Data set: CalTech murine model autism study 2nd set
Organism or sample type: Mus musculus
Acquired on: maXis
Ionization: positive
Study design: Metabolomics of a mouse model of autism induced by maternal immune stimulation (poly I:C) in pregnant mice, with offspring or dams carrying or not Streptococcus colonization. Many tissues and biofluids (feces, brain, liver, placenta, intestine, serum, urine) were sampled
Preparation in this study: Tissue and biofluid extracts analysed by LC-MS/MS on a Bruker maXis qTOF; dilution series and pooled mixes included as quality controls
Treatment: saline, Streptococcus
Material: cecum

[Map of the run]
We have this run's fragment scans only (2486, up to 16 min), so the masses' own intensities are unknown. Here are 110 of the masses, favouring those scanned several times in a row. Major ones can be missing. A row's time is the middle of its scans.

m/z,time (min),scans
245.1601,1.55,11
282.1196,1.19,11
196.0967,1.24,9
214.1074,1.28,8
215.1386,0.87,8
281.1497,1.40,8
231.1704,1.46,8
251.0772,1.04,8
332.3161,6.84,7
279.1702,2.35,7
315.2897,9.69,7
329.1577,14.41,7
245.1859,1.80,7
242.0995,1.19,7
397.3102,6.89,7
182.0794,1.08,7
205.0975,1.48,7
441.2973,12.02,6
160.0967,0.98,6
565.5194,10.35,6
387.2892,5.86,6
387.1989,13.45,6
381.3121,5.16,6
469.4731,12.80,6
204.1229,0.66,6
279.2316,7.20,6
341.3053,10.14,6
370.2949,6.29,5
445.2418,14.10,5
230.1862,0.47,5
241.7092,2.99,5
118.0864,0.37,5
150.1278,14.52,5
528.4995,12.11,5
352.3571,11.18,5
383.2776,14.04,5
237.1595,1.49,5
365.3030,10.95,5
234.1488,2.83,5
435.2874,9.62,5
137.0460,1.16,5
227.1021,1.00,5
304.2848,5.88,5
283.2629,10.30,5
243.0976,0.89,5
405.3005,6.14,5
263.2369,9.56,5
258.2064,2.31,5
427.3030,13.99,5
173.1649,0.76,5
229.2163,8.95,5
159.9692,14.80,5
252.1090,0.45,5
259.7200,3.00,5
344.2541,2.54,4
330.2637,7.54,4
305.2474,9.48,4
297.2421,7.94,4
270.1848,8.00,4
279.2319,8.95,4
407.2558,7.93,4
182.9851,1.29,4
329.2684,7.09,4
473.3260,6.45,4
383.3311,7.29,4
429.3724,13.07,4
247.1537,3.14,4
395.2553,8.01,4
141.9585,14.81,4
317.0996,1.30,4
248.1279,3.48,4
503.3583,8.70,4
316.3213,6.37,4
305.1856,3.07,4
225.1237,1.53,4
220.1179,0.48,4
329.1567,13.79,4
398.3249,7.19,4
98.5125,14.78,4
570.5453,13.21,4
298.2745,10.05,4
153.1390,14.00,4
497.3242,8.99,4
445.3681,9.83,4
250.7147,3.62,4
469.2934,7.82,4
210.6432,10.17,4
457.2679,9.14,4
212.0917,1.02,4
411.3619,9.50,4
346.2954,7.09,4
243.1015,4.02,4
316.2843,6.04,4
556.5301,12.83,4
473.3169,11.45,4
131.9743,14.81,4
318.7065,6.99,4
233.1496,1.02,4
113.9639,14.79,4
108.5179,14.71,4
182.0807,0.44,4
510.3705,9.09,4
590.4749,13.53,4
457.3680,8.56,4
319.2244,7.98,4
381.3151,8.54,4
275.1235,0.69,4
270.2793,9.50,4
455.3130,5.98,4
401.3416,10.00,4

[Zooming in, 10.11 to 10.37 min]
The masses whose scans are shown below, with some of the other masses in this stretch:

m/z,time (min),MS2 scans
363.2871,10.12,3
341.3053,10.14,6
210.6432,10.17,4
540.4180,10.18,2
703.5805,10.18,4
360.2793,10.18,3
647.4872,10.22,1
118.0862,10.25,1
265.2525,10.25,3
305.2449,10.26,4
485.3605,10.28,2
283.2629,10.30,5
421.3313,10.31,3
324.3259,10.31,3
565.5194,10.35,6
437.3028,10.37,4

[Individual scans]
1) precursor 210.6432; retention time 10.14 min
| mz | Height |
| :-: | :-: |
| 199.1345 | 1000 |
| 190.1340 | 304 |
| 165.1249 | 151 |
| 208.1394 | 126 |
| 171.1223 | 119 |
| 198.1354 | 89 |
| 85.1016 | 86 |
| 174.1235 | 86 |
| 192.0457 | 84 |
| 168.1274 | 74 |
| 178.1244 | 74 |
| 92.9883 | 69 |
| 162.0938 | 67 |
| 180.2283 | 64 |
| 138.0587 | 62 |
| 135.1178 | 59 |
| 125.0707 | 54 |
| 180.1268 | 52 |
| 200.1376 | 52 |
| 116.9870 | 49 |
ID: Formula: undetermined. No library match.

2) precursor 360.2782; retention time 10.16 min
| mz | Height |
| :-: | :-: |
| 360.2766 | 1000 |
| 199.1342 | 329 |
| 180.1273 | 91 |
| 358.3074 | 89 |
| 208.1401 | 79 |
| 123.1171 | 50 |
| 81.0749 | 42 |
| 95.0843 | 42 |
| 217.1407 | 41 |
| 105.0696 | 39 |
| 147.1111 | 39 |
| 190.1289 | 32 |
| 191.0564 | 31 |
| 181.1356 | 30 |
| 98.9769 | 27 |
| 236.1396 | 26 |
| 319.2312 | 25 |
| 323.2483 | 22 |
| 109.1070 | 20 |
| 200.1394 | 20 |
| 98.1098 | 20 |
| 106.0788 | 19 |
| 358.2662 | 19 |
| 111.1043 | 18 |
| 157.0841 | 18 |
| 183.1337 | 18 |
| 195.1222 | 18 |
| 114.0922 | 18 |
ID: Low-mass fragments fit 123.1171 C9H15+, 114.0922 C6H12NO+, 105.0696 C8H9+. Formula: undetermined. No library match.

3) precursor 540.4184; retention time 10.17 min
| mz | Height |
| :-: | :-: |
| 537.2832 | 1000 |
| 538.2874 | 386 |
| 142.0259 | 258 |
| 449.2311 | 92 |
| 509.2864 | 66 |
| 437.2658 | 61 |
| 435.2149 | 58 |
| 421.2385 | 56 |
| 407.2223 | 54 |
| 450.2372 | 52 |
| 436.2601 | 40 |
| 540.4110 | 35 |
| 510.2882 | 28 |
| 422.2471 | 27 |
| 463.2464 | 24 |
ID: Ion formula probably C31H59NO4P+. This scan alone may not settle the call. Much of the strong signal is not assigned to this ion.

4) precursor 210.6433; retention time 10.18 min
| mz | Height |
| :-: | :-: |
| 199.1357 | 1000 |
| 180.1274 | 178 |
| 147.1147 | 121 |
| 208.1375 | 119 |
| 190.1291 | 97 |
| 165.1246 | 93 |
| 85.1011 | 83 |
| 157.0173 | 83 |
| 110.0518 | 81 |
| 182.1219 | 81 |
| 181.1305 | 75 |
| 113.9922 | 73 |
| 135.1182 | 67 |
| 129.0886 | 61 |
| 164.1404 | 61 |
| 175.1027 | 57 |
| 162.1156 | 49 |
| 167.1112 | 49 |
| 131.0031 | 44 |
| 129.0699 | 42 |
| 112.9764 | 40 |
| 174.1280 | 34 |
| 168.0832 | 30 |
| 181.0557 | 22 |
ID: Formula: undetermined. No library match.

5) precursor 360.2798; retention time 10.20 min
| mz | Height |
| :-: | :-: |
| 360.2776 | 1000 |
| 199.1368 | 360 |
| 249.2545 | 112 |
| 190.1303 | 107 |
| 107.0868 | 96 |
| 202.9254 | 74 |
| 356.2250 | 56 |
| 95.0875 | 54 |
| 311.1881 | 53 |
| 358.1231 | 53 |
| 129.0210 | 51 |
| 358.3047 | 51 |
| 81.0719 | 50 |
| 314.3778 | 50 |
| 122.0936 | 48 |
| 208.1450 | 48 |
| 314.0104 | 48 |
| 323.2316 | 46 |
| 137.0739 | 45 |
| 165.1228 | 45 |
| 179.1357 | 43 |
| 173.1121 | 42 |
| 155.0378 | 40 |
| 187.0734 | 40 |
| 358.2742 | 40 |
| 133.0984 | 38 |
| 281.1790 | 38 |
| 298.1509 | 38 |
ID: Low-mass fragments fit 165.1228 C6H17N2O3+, 107.0868 C8H11+. Formula: undetermined. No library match.

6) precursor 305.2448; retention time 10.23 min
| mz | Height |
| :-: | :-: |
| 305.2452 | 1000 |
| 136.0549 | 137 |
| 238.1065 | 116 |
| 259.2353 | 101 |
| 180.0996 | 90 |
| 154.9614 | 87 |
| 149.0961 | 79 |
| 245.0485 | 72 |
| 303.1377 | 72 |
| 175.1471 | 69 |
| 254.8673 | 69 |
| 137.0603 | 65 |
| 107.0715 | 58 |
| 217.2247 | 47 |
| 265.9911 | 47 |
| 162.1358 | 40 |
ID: Ion formula C18H34NaO2+; adduct and structure open. This ion alone may not settle the call.

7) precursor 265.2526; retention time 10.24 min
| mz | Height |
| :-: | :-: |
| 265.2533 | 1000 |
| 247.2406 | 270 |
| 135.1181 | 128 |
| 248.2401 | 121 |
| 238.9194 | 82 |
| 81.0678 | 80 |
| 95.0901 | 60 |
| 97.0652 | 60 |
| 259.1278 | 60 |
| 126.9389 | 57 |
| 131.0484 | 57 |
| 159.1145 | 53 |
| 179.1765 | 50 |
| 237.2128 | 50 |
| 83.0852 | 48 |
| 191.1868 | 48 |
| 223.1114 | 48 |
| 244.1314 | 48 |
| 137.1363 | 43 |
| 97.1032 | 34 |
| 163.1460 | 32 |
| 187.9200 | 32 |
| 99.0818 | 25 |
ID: Ion formula C18H33O+; adduct and structure open.

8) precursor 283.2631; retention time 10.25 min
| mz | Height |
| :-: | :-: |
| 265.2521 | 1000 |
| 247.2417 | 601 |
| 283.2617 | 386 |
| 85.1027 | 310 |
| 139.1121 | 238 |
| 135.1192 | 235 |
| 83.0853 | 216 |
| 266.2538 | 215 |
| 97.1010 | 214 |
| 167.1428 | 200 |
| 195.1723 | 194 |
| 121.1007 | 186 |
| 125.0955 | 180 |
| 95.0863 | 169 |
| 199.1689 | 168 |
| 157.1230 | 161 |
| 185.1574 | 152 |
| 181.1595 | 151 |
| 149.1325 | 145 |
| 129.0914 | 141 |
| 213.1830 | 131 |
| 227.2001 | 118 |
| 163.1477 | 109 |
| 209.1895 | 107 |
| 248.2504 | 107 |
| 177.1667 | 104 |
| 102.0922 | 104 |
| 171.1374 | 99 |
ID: Ion formula C18H35O2+; adduct and structure open.
Peaks: 283.2617 = precursor | 265.2521 = C18H33O+ (loss of H2O) | 247.2417 = C18H31+ (loss of 2 H2O) | 227.2001 = C14H27O2+ (loss of C4H8) | 209.1895 = C14H25O+ (loss of C4H10O) | 199.1689 = C12H23O2+ (loss of C6H12) | 181.1595 = C12H21O+ | 171.1374 = C10H19O2+ | 167.1428 = C11H19O+ | 157.1230 = C9H17O2+ | 149.1325 = C11H17+ | 139.1121 = C9H15O+ | 129.0914 = C7H13O2+ | 125.0955 = C8H13O+ | 121.1007 = C9H13+ | 97.1010 = C7H13+ | 95.0863 = C7H11+ | 83.0853 = C6H11+

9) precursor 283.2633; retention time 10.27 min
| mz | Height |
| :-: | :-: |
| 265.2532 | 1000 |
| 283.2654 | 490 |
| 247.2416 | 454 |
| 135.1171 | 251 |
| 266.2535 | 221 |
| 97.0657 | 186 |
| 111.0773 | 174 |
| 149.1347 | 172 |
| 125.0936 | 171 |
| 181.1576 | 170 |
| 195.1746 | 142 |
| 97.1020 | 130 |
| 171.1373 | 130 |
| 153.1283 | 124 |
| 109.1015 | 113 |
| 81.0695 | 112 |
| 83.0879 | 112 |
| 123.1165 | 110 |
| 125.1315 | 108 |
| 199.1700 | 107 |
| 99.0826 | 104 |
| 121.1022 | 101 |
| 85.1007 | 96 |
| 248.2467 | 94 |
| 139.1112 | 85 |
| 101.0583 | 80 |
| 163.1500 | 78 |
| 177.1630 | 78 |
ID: Ion formula C18H35O2+; adduct and structure open.
Peaks: 283.2654 = precursor | 265.2532 = C18H33O+ (loss of H2O) | 247.2416 = C18H31+ (loss of 2 H2O) | 199.1700 = C12H23O2+ (loss of C6H12) | 195.1746 = C13H23O+ (loss of C5H12O) | 171.1373 = C10H19O2+ | 153.1283 = C10H17O+ | 139.1112 = C9H15O+ | 135.1171 = C10H15+ | 125.1315 = C9H17+ | 123.1165 = C9H15+ | 121.1022 = C9H13+ | 109.1015 = C8H13+ | 97.1020 = C7H13+ | 97.0657 = C6H9O+ | 85.1007 = C6H13+ | 81.0695 = C6H9+

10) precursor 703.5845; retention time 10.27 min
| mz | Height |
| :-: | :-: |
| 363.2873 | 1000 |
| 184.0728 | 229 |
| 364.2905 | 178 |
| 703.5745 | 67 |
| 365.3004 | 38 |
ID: Tentative formulas, best first: C39H79N2O8+, score 0.14. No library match.

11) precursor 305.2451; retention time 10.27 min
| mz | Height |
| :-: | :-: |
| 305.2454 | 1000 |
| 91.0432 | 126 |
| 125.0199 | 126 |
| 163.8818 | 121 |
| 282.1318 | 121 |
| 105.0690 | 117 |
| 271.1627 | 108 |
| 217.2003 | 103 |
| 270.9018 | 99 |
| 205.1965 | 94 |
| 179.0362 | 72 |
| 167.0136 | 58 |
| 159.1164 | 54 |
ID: Ion formula C18H34NaO2+; adduct and structure open. This ion alone may not settle the call.

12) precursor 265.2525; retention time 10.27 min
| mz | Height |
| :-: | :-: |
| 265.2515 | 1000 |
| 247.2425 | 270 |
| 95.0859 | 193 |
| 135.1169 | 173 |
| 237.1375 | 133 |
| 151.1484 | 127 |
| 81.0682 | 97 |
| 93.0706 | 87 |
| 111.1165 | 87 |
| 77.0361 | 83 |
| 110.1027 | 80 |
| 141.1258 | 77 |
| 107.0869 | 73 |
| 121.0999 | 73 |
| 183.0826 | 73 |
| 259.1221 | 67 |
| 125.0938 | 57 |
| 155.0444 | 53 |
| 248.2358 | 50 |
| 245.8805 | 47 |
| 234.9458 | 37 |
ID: C18H33O+; most likely C18H32O as [M+H]+. No structure assigned.
Peaks: 265.2515 = precursor | 247.2425 = C18H31+ (loss of H2O) | 151.1484 = C11H19+ | 135.1169 = C10H15+ | 111.1165 = C8H15+ | 107.0869 = C8H11+ | 95.0859 = C7H11+ | 93.0706 = C7H9+

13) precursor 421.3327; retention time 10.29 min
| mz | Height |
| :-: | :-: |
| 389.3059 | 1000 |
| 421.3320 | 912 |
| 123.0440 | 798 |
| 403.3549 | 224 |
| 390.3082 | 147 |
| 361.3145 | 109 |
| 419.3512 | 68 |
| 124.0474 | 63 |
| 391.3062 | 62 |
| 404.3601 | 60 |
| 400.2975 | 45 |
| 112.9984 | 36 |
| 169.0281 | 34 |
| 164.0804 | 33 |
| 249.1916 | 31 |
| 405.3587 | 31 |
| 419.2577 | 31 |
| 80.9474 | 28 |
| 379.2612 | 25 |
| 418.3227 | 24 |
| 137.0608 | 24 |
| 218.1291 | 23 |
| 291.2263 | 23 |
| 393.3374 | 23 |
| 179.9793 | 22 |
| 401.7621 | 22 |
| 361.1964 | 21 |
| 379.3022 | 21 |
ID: C26H45O4+; most likely C26H44O4 as [M+H]+. No structure assigned. This scan alone may not settle the call.
Peaks: 421.3320 = precursor | 389.3059 = C25H41O3+ (loss of CH4O) | 123.0440 = C7H7O2+

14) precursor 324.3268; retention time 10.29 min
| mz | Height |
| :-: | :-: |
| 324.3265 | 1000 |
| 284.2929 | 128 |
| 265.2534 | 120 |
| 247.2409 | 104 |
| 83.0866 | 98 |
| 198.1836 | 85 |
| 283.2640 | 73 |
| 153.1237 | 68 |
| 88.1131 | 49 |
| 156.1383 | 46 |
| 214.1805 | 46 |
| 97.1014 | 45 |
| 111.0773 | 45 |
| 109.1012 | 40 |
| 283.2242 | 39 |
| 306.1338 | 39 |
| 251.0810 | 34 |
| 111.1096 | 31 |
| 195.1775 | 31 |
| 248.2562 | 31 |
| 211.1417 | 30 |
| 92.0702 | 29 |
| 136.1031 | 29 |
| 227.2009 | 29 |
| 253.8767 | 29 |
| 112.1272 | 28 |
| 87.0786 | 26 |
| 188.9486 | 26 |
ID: Ion formula probably C21H42NO+.

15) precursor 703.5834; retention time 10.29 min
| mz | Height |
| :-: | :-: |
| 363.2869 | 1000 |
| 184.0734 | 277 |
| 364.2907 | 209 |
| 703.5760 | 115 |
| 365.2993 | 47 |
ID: Tentative formulas, best first: C39H79N2O8+, score 0.18. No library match.

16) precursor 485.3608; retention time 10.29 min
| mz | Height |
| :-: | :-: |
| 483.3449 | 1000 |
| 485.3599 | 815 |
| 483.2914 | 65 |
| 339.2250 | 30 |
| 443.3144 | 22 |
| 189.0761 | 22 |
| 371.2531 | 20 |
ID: Tentative formulas, best first: C31H49O4+, score 0.15. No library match.

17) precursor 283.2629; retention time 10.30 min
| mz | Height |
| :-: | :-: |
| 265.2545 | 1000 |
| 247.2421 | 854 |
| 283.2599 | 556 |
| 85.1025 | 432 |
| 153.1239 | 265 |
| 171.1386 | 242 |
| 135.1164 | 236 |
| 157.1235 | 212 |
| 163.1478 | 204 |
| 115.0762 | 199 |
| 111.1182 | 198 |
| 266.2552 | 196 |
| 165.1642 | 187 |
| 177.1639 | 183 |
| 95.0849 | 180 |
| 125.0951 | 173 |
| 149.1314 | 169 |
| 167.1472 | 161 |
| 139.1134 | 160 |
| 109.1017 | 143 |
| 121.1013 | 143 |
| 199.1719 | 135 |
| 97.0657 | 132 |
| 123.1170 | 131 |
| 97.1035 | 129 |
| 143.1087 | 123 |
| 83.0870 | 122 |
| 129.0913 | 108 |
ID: Precursor loses 2 H2O to 247.2421. Tentative formulas, best first: C18H35O2+, score 0.95. Assuming C18H35O2+: assigned ions: 265.2545 C18H33O+, 247.2421 C18H31+, 171.1386 C10H19O2+, 165.1642 C12H21+, 157.1235 C9H17O2+, 135.1164 C10H15+, 129.0913 C7H13O2+, 125.0951 C8H13O+, 123.1170 C9H15+, 121.1013 C9H13+, 115.0762 C6H11O2+, 111.1182 C8H15+, 109.1017 C8H13+, 97.0657 C6H9O+, 95.0849 C7H11+, 85.1025 C6H13+. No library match.

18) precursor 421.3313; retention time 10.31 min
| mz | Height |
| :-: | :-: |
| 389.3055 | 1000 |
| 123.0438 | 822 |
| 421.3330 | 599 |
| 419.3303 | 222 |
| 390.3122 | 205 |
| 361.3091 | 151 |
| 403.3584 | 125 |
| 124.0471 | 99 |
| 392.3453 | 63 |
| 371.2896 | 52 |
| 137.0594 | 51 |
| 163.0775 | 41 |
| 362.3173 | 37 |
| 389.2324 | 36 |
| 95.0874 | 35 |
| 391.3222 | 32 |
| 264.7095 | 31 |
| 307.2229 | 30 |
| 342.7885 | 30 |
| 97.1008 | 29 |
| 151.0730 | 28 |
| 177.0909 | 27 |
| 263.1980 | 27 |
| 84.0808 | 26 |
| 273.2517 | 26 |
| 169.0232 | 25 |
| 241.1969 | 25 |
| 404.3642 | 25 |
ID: Ion formula probably C26H45O4+. This scan alone may not settle the call.
Peaks: 390.3122 = C25H42O3+• | 389.3055 = C25H41O3+ (loss of CH4O) | 361.3091 = C24H41O2+ (loss of C2H4O2) | 137.0594 = C8H9O2+ | 123.0438 = C7H7O2+

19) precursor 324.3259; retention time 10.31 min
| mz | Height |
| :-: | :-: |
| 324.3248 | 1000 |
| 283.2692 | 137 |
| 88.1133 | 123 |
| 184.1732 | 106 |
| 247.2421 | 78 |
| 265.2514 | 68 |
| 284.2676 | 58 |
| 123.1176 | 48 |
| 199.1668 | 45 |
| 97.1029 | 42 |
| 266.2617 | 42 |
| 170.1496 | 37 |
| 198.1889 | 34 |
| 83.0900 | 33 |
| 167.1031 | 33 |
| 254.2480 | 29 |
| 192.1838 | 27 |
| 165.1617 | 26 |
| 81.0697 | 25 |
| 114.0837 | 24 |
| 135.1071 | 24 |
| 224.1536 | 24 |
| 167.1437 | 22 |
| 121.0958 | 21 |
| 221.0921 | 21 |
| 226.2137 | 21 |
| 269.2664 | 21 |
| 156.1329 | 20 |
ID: Ion formula probably C21H42NO+.

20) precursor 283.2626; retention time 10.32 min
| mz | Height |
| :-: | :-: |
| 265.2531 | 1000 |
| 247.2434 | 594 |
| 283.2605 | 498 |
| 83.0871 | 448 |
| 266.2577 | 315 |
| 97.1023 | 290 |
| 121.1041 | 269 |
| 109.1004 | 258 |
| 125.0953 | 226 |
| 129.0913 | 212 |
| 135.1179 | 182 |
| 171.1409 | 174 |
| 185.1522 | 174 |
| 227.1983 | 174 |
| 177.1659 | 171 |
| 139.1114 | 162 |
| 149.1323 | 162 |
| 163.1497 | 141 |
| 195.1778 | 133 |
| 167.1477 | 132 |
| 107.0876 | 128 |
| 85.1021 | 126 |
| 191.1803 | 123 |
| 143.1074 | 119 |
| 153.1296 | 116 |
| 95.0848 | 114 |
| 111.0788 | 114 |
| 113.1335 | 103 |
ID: Ion formula C18H35O2+; adduct and structure open.
Peaks: 283.2605 = precursor | 265.2531 = C18H33O+ (loss of H2O) | 247.2434 = C18H31+ (loss of 2 H2O) | 149.1323 = C11H17+ | 143.1074 = C8H15O2+ | 139.1114 = C9H15O+ | 135.1179 = C10H15+ | 129.0913 = C7H13O2+ | 125.0953 = C8H13O+ | 113.1335 = C8H17+ | 109.1004 = C8H13+ | 97.1023 = C7H13+ | 95.0848 = C7H11+ | 85.1021 = C6H13+

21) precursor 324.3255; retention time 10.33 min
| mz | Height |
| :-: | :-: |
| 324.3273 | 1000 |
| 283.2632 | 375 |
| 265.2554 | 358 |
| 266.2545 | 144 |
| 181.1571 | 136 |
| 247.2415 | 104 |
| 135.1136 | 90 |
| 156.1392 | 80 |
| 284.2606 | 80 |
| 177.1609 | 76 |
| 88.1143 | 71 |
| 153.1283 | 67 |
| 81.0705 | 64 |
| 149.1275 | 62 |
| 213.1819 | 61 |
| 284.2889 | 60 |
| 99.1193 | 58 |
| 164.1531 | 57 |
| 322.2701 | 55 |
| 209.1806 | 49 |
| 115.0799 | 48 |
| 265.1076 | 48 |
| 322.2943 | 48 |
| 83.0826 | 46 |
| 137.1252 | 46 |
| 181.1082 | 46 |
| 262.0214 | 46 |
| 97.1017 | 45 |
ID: Ion formula probably C21H42NO+. This scan alone may not settle the call.

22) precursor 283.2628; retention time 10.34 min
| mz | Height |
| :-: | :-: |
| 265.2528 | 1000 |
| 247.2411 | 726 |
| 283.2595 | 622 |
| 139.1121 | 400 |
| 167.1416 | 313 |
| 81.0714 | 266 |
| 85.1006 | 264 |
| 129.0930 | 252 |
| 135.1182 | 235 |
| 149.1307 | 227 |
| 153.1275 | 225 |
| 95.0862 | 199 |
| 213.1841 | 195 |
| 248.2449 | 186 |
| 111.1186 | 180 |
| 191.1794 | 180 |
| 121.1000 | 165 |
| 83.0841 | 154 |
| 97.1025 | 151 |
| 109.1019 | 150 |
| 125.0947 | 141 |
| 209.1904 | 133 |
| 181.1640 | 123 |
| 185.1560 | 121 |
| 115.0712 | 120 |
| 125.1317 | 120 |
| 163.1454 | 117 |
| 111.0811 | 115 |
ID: Precursor loses H2O to 265.2528, 2 H2O to 247.2411. Tentative formulas, best first: C18H35O2+, score 0.95. If right, neutral C18H34O2, [M+H]+. Assuming C18H35O2+: fragments: 265.2528 C18H33O+, 247.2411 C18H31+, 213.1841 C13H25O2+, 209.1904 C14H25O+, 153.1275 C10H17O+, 139.1121 C9H15O+, 135.1182 C10H15+, 125.1317 C9H17+, 111.0811 C7H11O+, 109.1019 C8H13+, 97.1025 C7H13+, 95.0862 C7H11+, 85.1006 C6H13+. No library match.

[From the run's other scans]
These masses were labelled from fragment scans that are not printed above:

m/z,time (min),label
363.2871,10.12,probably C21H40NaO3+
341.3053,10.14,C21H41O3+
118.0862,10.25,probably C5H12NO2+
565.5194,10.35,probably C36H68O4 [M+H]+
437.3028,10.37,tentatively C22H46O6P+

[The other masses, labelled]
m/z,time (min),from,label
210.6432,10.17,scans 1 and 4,not assigned
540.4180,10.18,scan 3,tentatively C31H59NO4P+ (the spectrum may be mixed)
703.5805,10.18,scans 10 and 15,not assigned
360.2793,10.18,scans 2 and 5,not assigned
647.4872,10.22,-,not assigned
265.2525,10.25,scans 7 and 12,probably C18H32O [M+H]+
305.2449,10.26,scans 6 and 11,probably C18H34NaO2+
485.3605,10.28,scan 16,not assigned
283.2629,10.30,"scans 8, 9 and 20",C18H35O2+
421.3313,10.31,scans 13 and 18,probably C26H44O4 [M+H]+
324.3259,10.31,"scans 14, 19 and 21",tentatively C21H42NO+